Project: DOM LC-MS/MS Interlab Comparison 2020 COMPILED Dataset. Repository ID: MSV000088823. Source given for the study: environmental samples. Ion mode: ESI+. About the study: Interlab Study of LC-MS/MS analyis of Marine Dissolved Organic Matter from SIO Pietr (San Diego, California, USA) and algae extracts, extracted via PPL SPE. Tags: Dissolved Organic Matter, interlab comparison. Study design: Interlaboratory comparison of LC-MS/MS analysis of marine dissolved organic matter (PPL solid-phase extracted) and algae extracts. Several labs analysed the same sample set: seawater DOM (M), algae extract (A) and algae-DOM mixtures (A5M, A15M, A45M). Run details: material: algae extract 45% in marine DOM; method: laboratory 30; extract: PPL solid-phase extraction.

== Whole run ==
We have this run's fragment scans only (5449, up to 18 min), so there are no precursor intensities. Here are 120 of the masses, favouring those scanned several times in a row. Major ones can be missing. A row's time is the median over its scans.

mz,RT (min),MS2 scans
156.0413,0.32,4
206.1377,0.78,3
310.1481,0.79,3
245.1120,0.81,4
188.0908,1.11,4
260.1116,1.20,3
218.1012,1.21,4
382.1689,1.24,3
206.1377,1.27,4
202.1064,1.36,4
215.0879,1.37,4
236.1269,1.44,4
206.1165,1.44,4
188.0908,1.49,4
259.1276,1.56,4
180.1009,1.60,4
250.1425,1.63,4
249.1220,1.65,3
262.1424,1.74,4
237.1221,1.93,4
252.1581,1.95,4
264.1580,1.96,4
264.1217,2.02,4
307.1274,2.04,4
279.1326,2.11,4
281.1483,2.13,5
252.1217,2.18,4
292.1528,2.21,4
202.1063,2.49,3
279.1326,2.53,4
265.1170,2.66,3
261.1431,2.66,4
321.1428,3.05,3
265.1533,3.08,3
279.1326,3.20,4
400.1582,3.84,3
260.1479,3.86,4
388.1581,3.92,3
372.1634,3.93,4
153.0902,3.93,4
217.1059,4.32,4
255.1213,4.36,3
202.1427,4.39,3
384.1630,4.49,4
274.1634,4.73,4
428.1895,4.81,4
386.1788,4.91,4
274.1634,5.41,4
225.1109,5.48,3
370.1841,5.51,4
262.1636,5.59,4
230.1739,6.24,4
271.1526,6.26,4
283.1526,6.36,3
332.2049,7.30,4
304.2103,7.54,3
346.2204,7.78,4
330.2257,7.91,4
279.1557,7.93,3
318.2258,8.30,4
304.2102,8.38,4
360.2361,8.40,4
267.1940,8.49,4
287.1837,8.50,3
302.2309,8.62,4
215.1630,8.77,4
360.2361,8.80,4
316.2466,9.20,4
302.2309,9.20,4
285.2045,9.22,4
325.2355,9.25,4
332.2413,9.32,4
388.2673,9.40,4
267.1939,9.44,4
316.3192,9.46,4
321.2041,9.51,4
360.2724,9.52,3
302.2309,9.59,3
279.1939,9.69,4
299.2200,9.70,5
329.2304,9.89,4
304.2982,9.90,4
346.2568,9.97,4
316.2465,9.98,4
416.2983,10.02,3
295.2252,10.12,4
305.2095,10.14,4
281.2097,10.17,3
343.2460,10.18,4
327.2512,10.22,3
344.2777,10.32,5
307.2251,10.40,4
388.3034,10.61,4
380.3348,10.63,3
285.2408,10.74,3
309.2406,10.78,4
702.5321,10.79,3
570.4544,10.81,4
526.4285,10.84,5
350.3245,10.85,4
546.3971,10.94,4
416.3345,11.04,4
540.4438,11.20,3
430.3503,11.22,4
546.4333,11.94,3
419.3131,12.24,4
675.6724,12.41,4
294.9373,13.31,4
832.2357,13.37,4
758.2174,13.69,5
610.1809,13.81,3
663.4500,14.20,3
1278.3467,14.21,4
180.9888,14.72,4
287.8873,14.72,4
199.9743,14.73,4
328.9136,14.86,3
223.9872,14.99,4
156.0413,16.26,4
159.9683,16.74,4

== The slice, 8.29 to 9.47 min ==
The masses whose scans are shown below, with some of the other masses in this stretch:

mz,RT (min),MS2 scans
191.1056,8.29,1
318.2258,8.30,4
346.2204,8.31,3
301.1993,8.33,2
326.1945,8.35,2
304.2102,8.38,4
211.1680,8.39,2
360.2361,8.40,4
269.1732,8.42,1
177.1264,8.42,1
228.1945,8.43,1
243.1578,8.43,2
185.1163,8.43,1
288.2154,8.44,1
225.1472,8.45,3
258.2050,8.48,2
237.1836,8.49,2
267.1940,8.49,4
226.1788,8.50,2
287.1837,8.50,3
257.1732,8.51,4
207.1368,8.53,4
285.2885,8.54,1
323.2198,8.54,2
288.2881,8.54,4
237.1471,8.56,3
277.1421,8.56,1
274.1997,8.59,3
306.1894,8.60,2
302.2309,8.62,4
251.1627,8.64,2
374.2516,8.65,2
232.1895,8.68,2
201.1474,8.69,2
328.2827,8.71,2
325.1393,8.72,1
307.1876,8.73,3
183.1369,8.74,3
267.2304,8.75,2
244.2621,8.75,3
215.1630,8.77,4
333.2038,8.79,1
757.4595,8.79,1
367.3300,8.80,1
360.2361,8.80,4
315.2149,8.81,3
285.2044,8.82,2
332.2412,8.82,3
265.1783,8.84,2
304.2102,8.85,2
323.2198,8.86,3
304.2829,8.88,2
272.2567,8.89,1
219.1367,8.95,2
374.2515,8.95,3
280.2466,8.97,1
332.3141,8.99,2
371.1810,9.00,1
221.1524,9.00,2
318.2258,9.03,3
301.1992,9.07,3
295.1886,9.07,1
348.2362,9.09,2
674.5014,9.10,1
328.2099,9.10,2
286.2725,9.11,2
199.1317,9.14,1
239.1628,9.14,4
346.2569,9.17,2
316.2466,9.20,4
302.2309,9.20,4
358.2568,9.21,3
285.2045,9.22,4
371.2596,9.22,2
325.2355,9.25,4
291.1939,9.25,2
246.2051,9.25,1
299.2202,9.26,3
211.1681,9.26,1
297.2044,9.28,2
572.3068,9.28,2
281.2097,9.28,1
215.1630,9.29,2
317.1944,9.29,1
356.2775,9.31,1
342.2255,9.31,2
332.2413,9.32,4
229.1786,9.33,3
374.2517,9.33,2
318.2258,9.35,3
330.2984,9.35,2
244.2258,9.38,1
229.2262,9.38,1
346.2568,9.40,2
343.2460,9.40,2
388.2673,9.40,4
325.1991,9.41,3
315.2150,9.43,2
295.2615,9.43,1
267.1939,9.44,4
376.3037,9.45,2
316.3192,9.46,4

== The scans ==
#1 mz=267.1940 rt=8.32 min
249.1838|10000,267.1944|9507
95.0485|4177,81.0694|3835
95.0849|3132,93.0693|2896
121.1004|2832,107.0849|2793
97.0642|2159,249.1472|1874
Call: The ion is C16H27O3+. Estimated probability 1.00.
Annotated peaks:
  81.0694 = C6H9+
  93.0693 = C7H9+
  95.0485 = C6H7O+
  95.0849 = C7H11+
  97.0642 = C6H9O+
  107.0849 = C8H11+
  249.1838 = C16H25O2+ (loss of H2O)
  267.1944 = precursor

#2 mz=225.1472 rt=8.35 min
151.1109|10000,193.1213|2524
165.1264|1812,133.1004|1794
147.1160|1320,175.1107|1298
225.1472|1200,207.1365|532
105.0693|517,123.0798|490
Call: The ion is C13H21O3+. Estimated probability 1.00.
Annotated peaks:
  105.0693 = C8H9+
  123.0798 = C8H11O+
  133.1004 = C10H13+ (loss of C3H8O3)
  147.1160 = C11H15+ (loss of C2H6O3)
  151.1109 = C10H15O+ (loss of C3H6O2)
  165.1264 = C11H17O+ (loss of C2H4O2)
  175.1107 = C12H15O+
  193.1213 = C12H17O2+ (loss of CH4O)
  207.1365 = C13H19O2+ (loss of H2O)
  225.1472 = precursor

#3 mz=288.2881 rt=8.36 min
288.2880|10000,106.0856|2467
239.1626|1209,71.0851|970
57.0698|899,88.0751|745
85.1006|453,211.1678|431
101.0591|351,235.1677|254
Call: The ion is C17H38NO2+. Estimated probability 0.99.
Annotated peaks:
  57.0698 = C4H9+
  71.0851 = C5H11+
  85.1006 = C6H13+
  101.0591 = C5H9O2+
  288.2880 = precursor

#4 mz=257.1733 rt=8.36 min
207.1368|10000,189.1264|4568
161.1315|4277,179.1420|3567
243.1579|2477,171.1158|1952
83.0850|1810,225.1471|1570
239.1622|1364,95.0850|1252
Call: Likely formula C14H24O4 ([M+H]+, ion C14H25O4+). Estimated probability 0.97.
Annotated peaks:
  83.0850 = C6H11+
  95.0850 = C7H11+
  161.1315 = C12H17+
  171.1158 = C13H15+
  179.1420 = C12H19O+ (loss of C2H6O3)
  189.1264 = C13H17O+
  207.1368 = C13H19O2+
  225.1471 = C13H21O3+ (loss of CH4O)
  239.1622 = C14H23O3+ (loss of H2O)
  243.1579 = C13H23O4+ (loss of CH2)

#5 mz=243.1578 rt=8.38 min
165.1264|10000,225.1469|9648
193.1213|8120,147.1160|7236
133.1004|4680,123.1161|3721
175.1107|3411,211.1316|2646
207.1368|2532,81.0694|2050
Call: The ion is C13H23O4+. Estimated probability 1.00.
Annotated peaks:
  81.0694 = C6H9+
  123.1161 = C9H15+
  133.1004 = C10H13+
  147.1160 = C11H15+
  165.1264 = C11H17O+ (loss of C2H6O3)
  175.1107 = C12H15O+
  193.1213 = C12H17O2+
  207.1368 = C13H19O2+ (loss of 2 H2O)
  211.1316 = C12H19O3+ (loss of CH4O)
  225.1469 = C13H21O3+ (loss of H2O)

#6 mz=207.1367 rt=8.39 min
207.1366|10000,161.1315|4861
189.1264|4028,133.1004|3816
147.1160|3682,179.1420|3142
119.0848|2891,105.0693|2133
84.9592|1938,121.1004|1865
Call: The ion is C13H19O2+. Estimated probability 1.00.
Annotated peaks:
  105.0693 = C8H9+
  119.0848 = C9H11+ (loss of C4H8O2)
  133.1004 = C10H13+ (loss of C3H6O2)
  147.1160 = C11H15+ (loss of C2H4O2)
  161.1315 = C12H17+ (loss of CH2O2)
  179.1420 = C12H19O+ (loss of CO)
  189.1264 = C13H17O+ (loss of H2O)
  207.1366 = precursor

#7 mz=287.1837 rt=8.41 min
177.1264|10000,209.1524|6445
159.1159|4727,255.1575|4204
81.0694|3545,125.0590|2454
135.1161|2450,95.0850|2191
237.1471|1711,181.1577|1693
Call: Likely formula C15H26O5 ([M+H]+, ion C15H27O5+). Estimated probability 0.96.
Annotated peaks:
  81.0694 = C6H9+
  95.0850 = C7H11+
  125.0590 = C7H9O2+
  135.1161 = C10H15+
  159.1159 = C12H15+
  177.1264 = C12H17O+
  181.1577 = C12H21O+
  209.1524 = C13H21O2+ (loss of C2H6O3)
  237.1471 = C14H21O3+
  255.1575 = C14H23O4+ (loss of CH4O)

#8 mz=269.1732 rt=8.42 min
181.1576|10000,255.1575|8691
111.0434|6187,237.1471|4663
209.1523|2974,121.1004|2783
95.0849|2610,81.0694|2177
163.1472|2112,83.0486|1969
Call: The ion is C15H25O4+. Estimated probability 1.00.
Annotated peaks:
  81.0694 = C6H9+
  83.0486 = C5H7O+
  95.0849 = C7H11+
  111.0434 = C6H7O2+
  163.1472 = C12H19+
  181.1576 = C12H21O+ (loss of C3H4O3)
  209.1523 = C13H21O2+ (loss of C2H4O2)
  237.1471 = C14H21O3+ (loss of CH4O)
  255.1575 = C14H23O4+ (loss of CH2)

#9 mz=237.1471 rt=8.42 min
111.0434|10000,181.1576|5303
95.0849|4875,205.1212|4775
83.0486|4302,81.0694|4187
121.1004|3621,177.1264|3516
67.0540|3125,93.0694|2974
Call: The ion is C14H21O3+. Estimated probability 1.00.
Annotated peaks:
  67.0540 = C5H7+
  81.0694 = C6H9+
  83.0486 = C5H7O+
  93.0694 = C7H9+
  95.0849 = C7H11+
  111.0434 = C6H7O2+
  177.1264 = C12H17O+ (loss of C2H4O2)
  181.1576 = C12H21O+ (loss of C2O2)
  205.1212 = C13H17O2+ (loss of CH4O)

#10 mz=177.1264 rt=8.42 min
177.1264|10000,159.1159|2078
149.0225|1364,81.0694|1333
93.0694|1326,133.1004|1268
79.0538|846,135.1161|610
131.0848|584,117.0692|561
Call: The ion is C12H17O+. Estimated probability 1.00.
Annotated peaks:
  79.0538 = C6H7+ (loss of C6H10O)
  81.0694 = C6H9+ (loss of C6H8O)
  93.0694 = C7H9+ (loss of C5H8O)
  117.0692 = C9H9+ (loss of C3H8O)
  131.0848 = C10H11+ (loss of C2H6O)
  133.1004 = C10H13+ (loss of C2H4O)
  135.1161 = C10H15+ (loss of C2H2O)
  159.1159 = C12H15+ (loss of H2O)
  177.1264 = precursor

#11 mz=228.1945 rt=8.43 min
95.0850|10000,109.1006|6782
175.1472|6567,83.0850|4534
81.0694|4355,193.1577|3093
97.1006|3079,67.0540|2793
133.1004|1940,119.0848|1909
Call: The ion is C13H26NO2+. Estimated probability 1.00. Class: Fatty Acyls.
Annotated peaks:
  67.0540 = C5H7+
  81.0694 = C6H9+
  83.0850 = C6H11+
  95.0850 = C7H11+
  97.1006 = C7H13+
  109.1006 = C8H13+
  119.0848 = C9H11+
  133.1004 = C10H13+
  175.1472 = C13H19+ (loss of 2 H2O + NH3)
  193.1577 = C13H21O+ (loss of H2O + NH3)

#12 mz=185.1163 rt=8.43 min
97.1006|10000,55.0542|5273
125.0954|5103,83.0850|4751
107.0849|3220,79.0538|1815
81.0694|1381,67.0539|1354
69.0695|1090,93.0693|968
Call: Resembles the [M+H-H2O]+ spectrum of Azelaic acid (O=C(O)CCCCCCCC(=O)O, m/z 171.1016); the precursor differs by +CH2. Ion formula C10H17O3+. Suggests one more CH2 (methylated form or homolog). Treat the relationship as a lead only.
Annotated peaks:
  55.0542 = C4H7+
  67.0539 = C5H7+
  69.0695 = C5H9+
  79.0538 = C6H7+
  81.0694 = C6H9+
  83.0850 = C6H11+
  93.0693 = C7H9+ (loss of C3H8O3)
  97.1006 = C7H13+ (loss of C3H4O3)
  107.0849 = C8H11+ (loss of C2H6O3)
  125.0954 = C8H13O+ (loss of C2H4O2)

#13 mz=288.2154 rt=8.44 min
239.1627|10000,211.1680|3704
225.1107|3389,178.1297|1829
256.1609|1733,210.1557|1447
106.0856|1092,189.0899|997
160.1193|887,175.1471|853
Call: Likely formula C15H26O4 ([M+NH4]+, ion C15H30NO4+). Estimated probability 0.92.
Annotated peaks:
  175.1471 = C13H19+
  211.1680 = C13H23O2+ (loss of C2H7NO2)
  239.1627 = C14H23O3+

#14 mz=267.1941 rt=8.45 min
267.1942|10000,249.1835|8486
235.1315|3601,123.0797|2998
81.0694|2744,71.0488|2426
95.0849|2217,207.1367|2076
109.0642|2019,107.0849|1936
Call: The ion is C16H27O3+. Estimated probability 1.00.
Annotated peaks:
  71.0488 = C4H7O+
  81.0694 = C6H9+
  95.0849 = C7H11+
  107.0849 = C8H11+
  109.0642 = C7H9O+
  123.0797 = C8H11O+
  207.1367 = C13H19O2+ (loss of C3H8O)
  249.1835 = C16H25O2+ (loss of H2O)
  267.1942 = precursor

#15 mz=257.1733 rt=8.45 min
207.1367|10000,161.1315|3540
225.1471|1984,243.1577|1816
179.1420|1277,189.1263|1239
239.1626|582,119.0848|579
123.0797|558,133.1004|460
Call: The ion is C14H25O4+. Estimated probability 1.00.
Annotated peaks:
  119.0848 = C9H11+
  123.0797 = C8H11O+
  133.1004 = C10H13+
  161.1315 = C12H17+
  179.1420 = C12H19O+ (loss of C2H6O3)
  189.1263 = C13H17O+
  207.1367 = C13H19O2+
  225.1471 = C13H21O3+ (loss of CH4O)
  239.1626 = C14H23O3+ (loss of H2O)
  243.1577 = C13H23O4+ (loss of CH2)

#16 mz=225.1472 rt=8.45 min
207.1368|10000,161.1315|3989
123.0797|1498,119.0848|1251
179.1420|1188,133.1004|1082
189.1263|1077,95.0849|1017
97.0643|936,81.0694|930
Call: The ion is C13H21O3+. Estimated probability 1.00.
Annotated peaks:
  81.0694 = C6H9+
  95.0849 = C7H11+
  97.0643 = C6H9O+
  119.0848 = C9H11+
  123.0797 = C8H11O+
  133.1004 = C10H13+ (loss of C3H8O3)
  161.1315 = C12H17+ (loss of CH2O2 + H2O)
  179.1420 = C12H19O+ (loss of CH2O2)
  189.1263 = C13H17O+ (loss of 2 H2O)
  207.1368 = C13H19O2+ (loss of H2O)

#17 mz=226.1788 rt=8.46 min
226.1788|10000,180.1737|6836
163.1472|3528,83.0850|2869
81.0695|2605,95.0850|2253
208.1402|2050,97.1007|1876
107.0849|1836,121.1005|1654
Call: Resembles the [M+H-H2O]+ spectrum of FA 13:1;O2 (m/z 227.1642); the precursor differs by +HN -O. Ion formula C13H24NO2+. The link is tentative.
Annotated peaks:
  81.0695 = C6H9+
  83.0850 = C6H11+
  95.0850 = C7H11+
  97.1007 = C7H13+
  107.0849 = C8H11+
  163.1472 = C12H19+ (loss of CH5NO2)
  180.1737 = C12H22N+ (loss of CH2O2)
  226.1788 = precursor

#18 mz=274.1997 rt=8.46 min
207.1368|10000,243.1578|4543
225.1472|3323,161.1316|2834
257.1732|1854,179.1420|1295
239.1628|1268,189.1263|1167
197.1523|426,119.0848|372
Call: The ion is C14H28NO4+. Estimated probability 1.00.
Annotated peaks:
  161.1316 = C12H17+
  179.1420 = C12H19O+
  189.1263 = C13H17O+
  197.1523 = C12H21O2+ (loss of C2H7NO2)
  207.1368 = C13H19O2+
  225.1472 = C13H21O3+
  239.1628 = C14H23O3+ (loss of H2O + NH3)
  243.1578 = C13H23O4+ (loss of CH5N)
  257.1732 = C14H25O4+ (loss of NH3)

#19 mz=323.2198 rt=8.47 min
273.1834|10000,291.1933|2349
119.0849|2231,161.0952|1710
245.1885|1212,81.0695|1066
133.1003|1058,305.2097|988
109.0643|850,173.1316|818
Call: The ion is C19H31O4+. Estimated probability 0.99.
Annotated peaks:
  81.0695 = C6H9+
  109.0643 = C7H9O+
  119.0849 = C9H11+
  133.1003 = C10H13+
  161.0952 = C11H13O+
  173.1316 = C13H17+
  245.1885 = C17H25O+ (loss of C2H6O3)
  273.1834 = C18H25O2+
  291.1933 = C18H27O3+ (loss of CH4O)
  305.2097 = C19H29O3+ (loss of H2O)

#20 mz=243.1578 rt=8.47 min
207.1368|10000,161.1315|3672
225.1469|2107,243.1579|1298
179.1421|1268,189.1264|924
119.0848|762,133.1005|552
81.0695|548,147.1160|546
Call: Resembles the [M+H-H2O]+ spectrum of FA 18:2;O3 (m/z 311.2217); the precursor differs by -C5H8. Ion formula C13H23O4+. Treat the relationship as a lead only.
Annotated peaks:
  81.0695 = C6H9+
  119.0848 = C9H11+
  133.1005 = C10H13+
  147.1160 = C11H15+
  161.1315 = C12H17+
  189.1264 = C13H17O+ (loss of 3 H2O)
  207.1368 = C13H19O2+ (loss of 2 H2O)
  225.1469 = C13H21O3+ (loss of H2O)
  243.1579 = precursor

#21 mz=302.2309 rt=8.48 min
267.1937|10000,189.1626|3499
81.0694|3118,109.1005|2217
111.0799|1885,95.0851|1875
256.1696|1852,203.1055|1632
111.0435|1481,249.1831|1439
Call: Likely formula C16H28O4 ([M+NH4]+, ion C16H32NO4+). Estimated probability 0.94.
Annotated peaks:
  81.0694 = C6H9+
  95.0851 = C7H11+
  109.1005 = C8H13+
  111.0435 = C6H7O2+
  111.0799 = C7H11O+
  189.1626 = C14H21+
  249.1831 = C16H25O2+ (loss of 2 H2O + NH3)
  267.1937 = C16H27O3+ (loss of H2O + NH3)

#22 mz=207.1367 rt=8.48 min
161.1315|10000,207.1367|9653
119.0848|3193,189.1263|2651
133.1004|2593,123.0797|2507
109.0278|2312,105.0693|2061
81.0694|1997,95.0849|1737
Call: The ion is C13H19O2+. Estimated probability 1.00.
Annotated peaks:
  81.0694 = C6H9+
  95.0849 = C7H11+
  105.0693 = C8H9+
  109.0278 = C6H5O2+ (loss of C7H14)
  119.0848 = C9H11+ (loss of C4H8O2)
  123.0797 = C8H11O+ (loss of C5H8O)
  133.1004 = C10H13+ (loss of C3H6O2)
  161.1315 = C12H17+ (loss of CH2O2)
  189.1263 = C13H17O+ (loss of H2O)
  207.1367 = precursor

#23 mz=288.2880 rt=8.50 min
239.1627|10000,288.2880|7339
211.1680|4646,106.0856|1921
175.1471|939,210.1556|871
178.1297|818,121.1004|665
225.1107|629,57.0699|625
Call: Likely formula C17H34O2 ([M+NH4]+, ion C17H38NO2+). Some main peaks are unassigned, so the spectrum may be mixed.

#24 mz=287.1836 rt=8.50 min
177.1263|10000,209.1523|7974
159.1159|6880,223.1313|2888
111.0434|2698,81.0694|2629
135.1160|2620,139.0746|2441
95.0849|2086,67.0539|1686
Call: Likely formula C15H26O5 ([M+H]+, ion C15H27O5+). Estimated probability 0.96.
Annotated peaks:
  67.0539 = C5H7+
  81.0694 = C6H9+
  95.0849 = C7H11+
  111.0434 = C6H7O2+
  135.1160 = C10H15+
  139.0746 = C8H11O2+
  159.1159 = C12H15+
  177.1263 = C12H17O+
  209.1523 = C13H21O2+ (loss of C2H6O3)
  223.1313 = C13H19O3+

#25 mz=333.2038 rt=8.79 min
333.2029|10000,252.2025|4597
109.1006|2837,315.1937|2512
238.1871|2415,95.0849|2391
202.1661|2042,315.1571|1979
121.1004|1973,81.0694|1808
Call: Best ion formula, uncertain: C20H29O4+. Estimated probability 0.81.
Annotated peaks:
  81.0694 = C6H9+
  95.0849 = C7H11+
  109.1006 = C8H13+
  315.1937 = C20H27O3+ (loss of H2O)
  333.2029 = precursor

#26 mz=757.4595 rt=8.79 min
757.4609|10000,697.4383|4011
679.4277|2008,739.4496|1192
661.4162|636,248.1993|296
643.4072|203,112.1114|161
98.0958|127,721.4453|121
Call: Likely formula C42H64N2O10 ([M+H]+, ion C42H65N2O10+). Estimated probability 0.73.
Annotated peaks:
  112.1114 = C7H14N+
  248.1993 = C16H26NO+
  643.4072 = C40H55N2O5+
  661.4162 = C40H57N2O6+
  679.4277 = C40H59N2O7+ (loss of C2H6O3)
  697.4383 = C40H61N2O8+ (loss of C2H4O2)
  739.4496 = C42H63N2O9+ (loss of H2O)
  757.4609 = precursor
Ranked candidates for C42H64N2O10 [M+H]+:
  CNCCNCC1(O)C2OC(=O)C=C2C2C(CC3(O)C2(C)CCC2C3(O)CC3CC(C(C)C4CCCC4)CCC4C(O)CCC2(C=O)C34OC(C)=O)C1O (in silico) (0.05)
  CNCCNCC1(O)C2OC(=O)C=C2C2C(CC3(OC(C)=O)C2(C)CCC2C3(O)CC3CC(C(C)C4CCCC4)CCC4C(O)CCC2(C=O)C34O)C1O (in silico) (0.03)
  CNCCNCC1(O)C2OC(=O)C=C2C2C(CC3(O)C2(C)CCC2C3(O)CC3CC(C(C)C4CCCC4)CCC4C(OC(C)=O)CCC2(C=O)C34O)C1O (in silico) (0.03)
  something else (0.89)

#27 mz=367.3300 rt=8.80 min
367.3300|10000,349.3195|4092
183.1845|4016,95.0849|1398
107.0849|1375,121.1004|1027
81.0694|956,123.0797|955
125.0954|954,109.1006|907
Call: Best ion formula, uncertain: C22H43N2O2+. The call may need more than this one scan. Estimated probability 0.72.
Annotated peaks:
  81.0694 = C6H9+
  95.0849 = C7H11+
  107.0849 = C8H11+
  109.1006 = C8H13+
  123.0797 = C8H11O+
  125.0954 = C8H13O+
  183.1845 = C11H23N2+
  349.3195 = C22H41N2O+ (loss of H2O)
  367.3300 = precursor

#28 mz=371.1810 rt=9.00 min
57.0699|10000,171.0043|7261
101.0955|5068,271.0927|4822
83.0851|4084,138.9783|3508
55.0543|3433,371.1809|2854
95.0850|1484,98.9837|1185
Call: Likely formula C15H31O8P ([M+H]+, ion C15H32O8P+). Estimated probability 0.82.
Annotated peaks:
  55.0543 = C4H7+
  57.0699 = C4H9+
  83.0851 = C6H11+
  95.0850 = C7H11+
  98.9837 = H4O4P+
  101.0955 = C6H13O+
  138.9783 = C2H4O5P+
  171.0043 = C3H8O6P+
  271.0927 = C9H20O7P+
  371.1809 = precursor
Ranked candidates for C15H31O8P [M+H]+:
  CCCCOCCOP(=O)(OCCOCCCC)OCC(=O)OC (in silico) (0.13)
  something else (0.87)

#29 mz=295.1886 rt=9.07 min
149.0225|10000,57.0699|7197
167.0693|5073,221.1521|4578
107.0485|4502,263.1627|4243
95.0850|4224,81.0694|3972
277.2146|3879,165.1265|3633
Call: The ion is C17H27O4+. Estimated probability 1.00.
Annotated peaks:
  57.0699 = C4H9+
  81.0694 = C6H9+
  95.0850 = C7H11+
  107.0485 = C7H7O+
  149.0225 = C8H5O3+
  165.1265 = C11H17O+
  167.0693 = C9H11O3+
  221.1521 = C14H21O2+ (loss of C3H6O2)
  263.1627 = C16H23O3+ (loss of CH4O)

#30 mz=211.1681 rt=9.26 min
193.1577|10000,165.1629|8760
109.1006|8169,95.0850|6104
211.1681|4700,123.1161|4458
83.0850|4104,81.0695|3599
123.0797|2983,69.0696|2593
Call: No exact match. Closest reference: 2-(6-hydroxy-6-methyloctyl)-2H-furan-5-one, CCC(C)(O)CCCCCC1C=CC(=O)O1 ([M+H-H2O]+ 209.1536), shifted by +2.0157 (+H2). Ion formula C13H23O2+. Likely change: two more hydrogens (a reduced form). Treat the relationship as a lead only.
Annotated peaks:
  69.0696 = C5H9+
  81.0695 = C6H9+
  83.0850 = C6H11+
  95.0850 = C7H11+
  109.1006 = C8H13+
  123.0797 = C8H11O+ (loss of C5H12O)
  123.1161 = C9H15+ (loss of C4H8O2)
  165.1629 = C12H21+ (loss of CH2O2)
  193.1577 = C13H21O+ (loss of H2O)
  211.1681 = precursor

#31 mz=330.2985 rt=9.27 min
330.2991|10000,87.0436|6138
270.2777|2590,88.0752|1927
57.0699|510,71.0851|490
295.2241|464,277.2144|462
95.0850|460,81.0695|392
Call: The ion is C19H40NO3+. Estimated probability 0.99.
Annotated peaks:
  57.0699 = C4H9+
  71.0851 = C5H11+
  81.0695 = C6H9+
  87.0436 = C4H7O2+
  88.0752 = C4H10NO+
  95.0850 = C7H11+
  270.2777 = C17H36NO+ (loss of C2H4O2)
  330.2991 = precursor

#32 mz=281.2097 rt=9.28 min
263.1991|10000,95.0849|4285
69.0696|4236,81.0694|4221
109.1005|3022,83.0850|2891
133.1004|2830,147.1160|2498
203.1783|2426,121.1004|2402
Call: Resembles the [M+H-2H2O]+ spectrum of FA 18:2;O3 (m/z 293.2111); the precursor differs by -C. That gives C17H29O3+. The formula is firmer than the structure.
Annotated peaks:
  69.0696 = C5H9+
  81.0694 = C6H9+
  83.0850 = C6H11+
  95.0849 = C7H11+
  109.1005 = C8H13+
  133.1004 = C10H13+
  147.1160 = C11H15+
  263.1991 = C17H27O2+ (loss of H2O)

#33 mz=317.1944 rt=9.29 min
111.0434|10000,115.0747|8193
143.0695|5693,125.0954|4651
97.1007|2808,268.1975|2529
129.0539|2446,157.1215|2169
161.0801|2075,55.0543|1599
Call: Likely formula C16H28O6 ([M+H]+, ion C16H29O6+). Estimated probability 0.98.
Annotated peaks:
  55.0543 = C4H7+
  97.1007 = C7H13+
  111.0434 = C6H7O2+
  115.0747 = C6H11O2+
  125.0954 = C8H13O+
  129.0539 = C6H9O3+
  143.0695 = C7H11O3+
  157.1215 = C9H17O2+
  161.0801 = C7H13O4+

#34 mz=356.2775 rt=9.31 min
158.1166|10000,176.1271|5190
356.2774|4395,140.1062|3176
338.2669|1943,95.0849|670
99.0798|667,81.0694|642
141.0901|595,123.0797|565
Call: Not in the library, but it fragments like a known compound (CC(C)CC1NC(=O)CCCCCCCC(C)OC(=O)CC1O) offset by +28.0313 = +C2H4. Ion C20H38NO4+, neutral C20H37NO4. The formula is firmer than the structure.
Annotated peaks:
  123.0797 = C8H11O+
  140.1062 = C8H14NO+
  158.1166 = C8H16NO2+
  176.1271 = C8H18NO3+
  338.2669 = C20H36NO3+ (loss of H2O)
  356.2774 = precursor

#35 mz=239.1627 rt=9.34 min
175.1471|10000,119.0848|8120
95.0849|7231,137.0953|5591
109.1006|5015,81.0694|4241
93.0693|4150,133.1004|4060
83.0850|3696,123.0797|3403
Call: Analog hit: FA 13:1;O2 | [M+H-H2O]+ | delta +12.0000 | +C. Ion formula C14H23O3+. The scaffold is a hypothesis.
Annotated peaks:
  81.0694 = C6H9+
  83.0850 = C6H11+
  93.0693 = C7H9+
  95.0849 = C7H11+
  109.1006 = C8H13+
  119.0848 = C9H11+
  123.0797 = C8H11O+
  133.1004 = C10H13+
  137.0953 = C9H13O+
  175.1471 = C13H19+ (loss of CH2O2 + H2O)

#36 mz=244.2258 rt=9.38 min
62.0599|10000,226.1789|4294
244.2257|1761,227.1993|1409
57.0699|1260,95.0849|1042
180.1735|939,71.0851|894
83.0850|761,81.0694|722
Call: Level 3: NAE 12:0 | C14H29NO2 | [M+H]+. The spectrum gives chain length, not branching or attachment site.
Annotated peaks:
  57.0699 = C4H9+
  62.0599 = C2H8NO+
  71.0851 = C5H11+
  81.0694 = C6H9+
  83.0850 = C6H11+
  95.0849 = C7H11+
  180.1735 = C12H22N+
  227.1993 = C14H27O2+ (loss of NH3)
  244.2257 = precursor

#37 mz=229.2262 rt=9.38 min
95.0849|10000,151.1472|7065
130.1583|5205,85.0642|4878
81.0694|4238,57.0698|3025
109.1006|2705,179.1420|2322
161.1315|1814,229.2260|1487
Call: Likely formula C13H28N2O ([M+H]+, ion C13H29N2O+). Estimated probability 0.92.
Annotated peaks:
  57.0698 = C4H9+
  81.0694 = C6H9+
  85.0642 = C5H9O+
  95.0849 = C7H11+
  109.1006 = C8H13+
  130.1583 = C8H20N+ (loss of C5H9NO)
  151.1472 = C11H19+
  229.2260 = precursor

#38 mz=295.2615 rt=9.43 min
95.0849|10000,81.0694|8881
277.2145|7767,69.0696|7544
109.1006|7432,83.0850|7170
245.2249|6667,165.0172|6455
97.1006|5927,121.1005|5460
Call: Tentatively the lipid FA 18:1;O methyl ester (C19H36O3, [M+H-H2O]+). Estimated probability 0.64.
Annotated peaks:
  69.0696 = C5H9+
  81.0694 = C6H9+
  83.0850 = C6H11+
  95.0849 = C7H11+
  97.1006 = C7H13+
  109.1006 = C8H13+
  245.2249 = C18H29+

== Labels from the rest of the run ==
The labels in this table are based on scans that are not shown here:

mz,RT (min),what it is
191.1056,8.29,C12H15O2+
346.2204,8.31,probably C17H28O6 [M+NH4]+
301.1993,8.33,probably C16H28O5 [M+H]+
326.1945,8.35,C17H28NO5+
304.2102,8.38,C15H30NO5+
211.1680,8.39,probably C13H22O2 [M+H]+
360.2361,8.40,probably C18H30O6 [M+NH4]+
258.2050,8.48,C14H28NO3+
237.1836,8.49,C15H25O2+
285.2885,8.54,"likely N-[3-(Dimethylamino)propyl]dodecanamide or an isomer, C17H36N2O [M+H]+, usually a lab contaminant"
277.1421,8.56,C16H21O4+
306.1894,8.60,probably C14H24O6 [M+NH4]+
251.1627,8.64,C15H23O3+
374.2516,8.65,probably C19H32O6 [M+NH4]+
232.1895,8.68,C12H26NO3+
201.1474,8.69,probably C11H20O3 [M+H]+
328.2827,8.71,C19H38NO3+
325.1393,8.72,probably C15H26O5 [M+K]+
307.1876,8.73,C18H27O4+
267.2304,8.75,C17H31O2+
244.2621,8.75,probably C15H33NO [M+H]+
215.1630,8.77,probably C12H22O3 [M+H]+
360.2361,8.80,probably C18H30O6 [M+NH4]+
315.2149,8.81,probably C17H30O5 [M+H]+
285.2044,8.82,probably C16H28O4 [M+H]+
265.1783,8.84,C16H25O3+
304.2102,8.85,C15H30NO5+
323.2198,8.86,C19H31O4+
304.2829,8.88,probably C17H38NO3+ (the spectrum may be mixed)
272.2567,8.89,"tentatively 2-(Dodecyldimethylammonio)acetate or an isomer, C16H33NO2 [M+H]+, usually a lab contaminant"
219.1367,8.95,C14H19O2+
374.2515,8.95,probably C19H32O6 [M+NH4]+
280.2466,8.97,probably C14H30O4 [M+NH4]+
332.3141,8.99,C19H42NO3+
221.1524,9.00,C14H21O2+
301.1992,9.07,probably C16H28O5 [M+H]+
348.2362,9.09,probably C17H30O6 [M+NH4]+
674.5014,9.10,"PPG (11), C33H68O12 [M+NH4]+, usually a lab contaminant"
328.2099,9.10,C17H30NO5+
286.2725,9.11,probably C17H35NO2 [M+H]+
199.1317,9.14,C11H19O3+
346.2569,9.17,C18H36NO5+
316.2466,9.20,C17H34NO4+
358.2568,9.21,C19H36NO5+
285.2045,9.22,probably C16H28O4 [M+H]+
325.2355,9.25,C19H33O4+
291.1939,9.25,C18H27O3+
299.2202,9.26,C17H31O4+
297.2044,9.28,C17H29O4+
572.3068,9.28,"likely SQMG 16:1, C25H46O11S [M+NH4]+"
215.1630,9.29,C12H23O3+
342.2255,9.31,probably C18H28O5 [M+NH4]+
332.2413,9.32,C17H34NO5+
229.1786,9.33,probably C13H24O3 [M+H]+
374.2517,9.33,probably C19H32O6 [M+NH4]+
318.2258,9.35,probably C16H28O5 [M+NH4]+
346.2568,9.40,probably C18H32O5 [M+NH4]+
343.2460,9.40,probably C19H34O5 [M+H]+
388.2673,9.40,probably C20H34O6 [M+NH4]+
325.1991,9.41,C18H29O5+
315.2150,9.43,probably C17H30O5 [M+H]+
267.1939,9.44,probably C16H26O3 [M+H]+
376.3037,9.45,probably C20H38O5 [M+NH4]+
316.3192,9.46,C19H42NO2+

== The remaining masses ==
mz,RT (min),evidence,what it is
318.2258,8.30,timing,probably [M+NH4]+ of the molecule that gives 301.1993 (C16H28O5)
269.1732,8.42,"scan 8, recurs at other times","C15H25O4+ (perhaps background, or a peak's tail)"
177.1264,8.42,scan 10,C12H17O+
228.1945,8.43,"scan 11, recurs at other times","C13H26NO2+ (perhaps background, or a peak's tail)"
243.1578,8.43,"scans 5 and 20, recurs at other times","C13H23O4+ (perhaps background, or a peak's tail)"
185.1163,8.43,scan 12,C10H17O3+
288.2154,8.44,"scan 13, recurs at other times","probably C15H26O4 [M+NH4]+ (perhaps background, or a peak's tail)"
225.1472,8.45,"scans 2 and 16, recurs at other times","C13H21O3+ (perhaps background, or a peak's tail)"
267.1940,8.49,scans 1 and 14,C16H27O3+
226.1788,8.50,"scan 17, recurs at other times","C13H24NO2+ (perhaps background, or a peak's tail)"
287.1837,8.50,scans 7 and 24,probably C15H26O5 [M+H]+
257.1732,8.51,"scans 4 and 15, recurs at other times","probably C14H24O4 [M+H]+ (perhaps background, or a peak's tail)"
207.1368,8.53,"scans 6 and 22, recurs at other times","C13H19O2+ (perhaps background, or a peak's tail)"
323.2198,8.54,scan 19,C19H31O4+
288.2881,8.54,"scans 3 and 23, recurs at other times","probably C17H34O2 [M+NH4]+ (the spectrum may be mixed) (perhaps background, or a peak's tail)"
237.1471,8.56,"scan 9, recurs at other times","C14H21O3+ (perhaps background, or a peak's tail)"
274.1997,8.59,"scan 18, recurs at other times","C14H28NO4+ (perhaps background, or a peak's tail)"
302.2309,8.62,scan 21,probably C16H28O4 [M+NH4]+
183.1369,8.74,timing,probably [M+H-H2O]+ of the molecule that gives 201.1474 (C11H20O3)
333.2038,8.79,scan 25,tentatively C20H29O4+
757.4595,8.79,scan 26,probably C42H64N2O10 [M+H]+
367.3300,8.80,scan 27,tentatively C22H43N2O2+
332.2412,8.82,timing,probably [M+NH4]+ of the molecule that gives 315.2149 (C17H30O5)
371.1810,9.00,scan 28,probably C15H31O8P [M+H]+
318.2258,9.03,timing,probably [M+NH4]+ of the molecule that gives 301.1992 (C16H28O5)
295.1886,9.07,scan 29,C17H27O4+
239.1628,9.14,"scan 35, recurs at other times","C14H23O3+ (perhaps background, or a peak's tail)"
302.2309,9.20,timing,probably [M+NH4]+ of the molecule that gives 285.2045 (C16H28O4)
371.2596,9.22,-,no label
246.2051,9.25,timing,probably [M+NH4]+ of the molecule that gives 229.1786 (C13H24O3)
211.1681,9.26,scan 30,C13H23O2+
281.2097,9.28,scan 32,C17H29O3+
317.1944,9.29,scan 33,probably C16H28O6 [M+H]+
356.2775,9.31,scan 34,C20H38NO4+
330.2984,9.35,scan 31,C19H40NO3+
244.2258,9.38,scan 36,"NAE 12:0, C14H29NO2 [M+H]+"
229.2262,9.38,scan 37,probably C13H28N2O [M+H]+
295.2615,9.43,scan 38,"tentatively FA 18:1;O methyl ester, C19H36O3 [M+H-H2O]+"

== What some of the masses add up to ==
- At 8.33 min, 2 masses probably come from one molecule, C16H28O5: 301.1993 [M+H]+ and 318.2258 [M+NH4]+.
- At 8.69 min, 2 masses probably come from one molecule, C11H20O3: 201.1474 [M+H]+ and 183.1369 [M+H-H2O]+.
- At 8.81 min, 2 masses probably come from one molecule, C17H30O5: 315.2149 [M+H]+ and 332.2412 [M+NH4]+.
- At 9.07 min, 2 masses probably come from one molecule, C16H28O5: 301.1992 [M+H]+ and 318.2258 [M+NH4]+.
- At 9.22 min, 2 masses probably come from one molecule, C16H28O4: 285.2045 [M+H]+ and 302.2309 [M+NH4]+.
- At 9.33 min, 2 masses probably come from one molecule, C13H24O3: 229.1786 [M+H]+ and 246.2051 [M+NH4]+.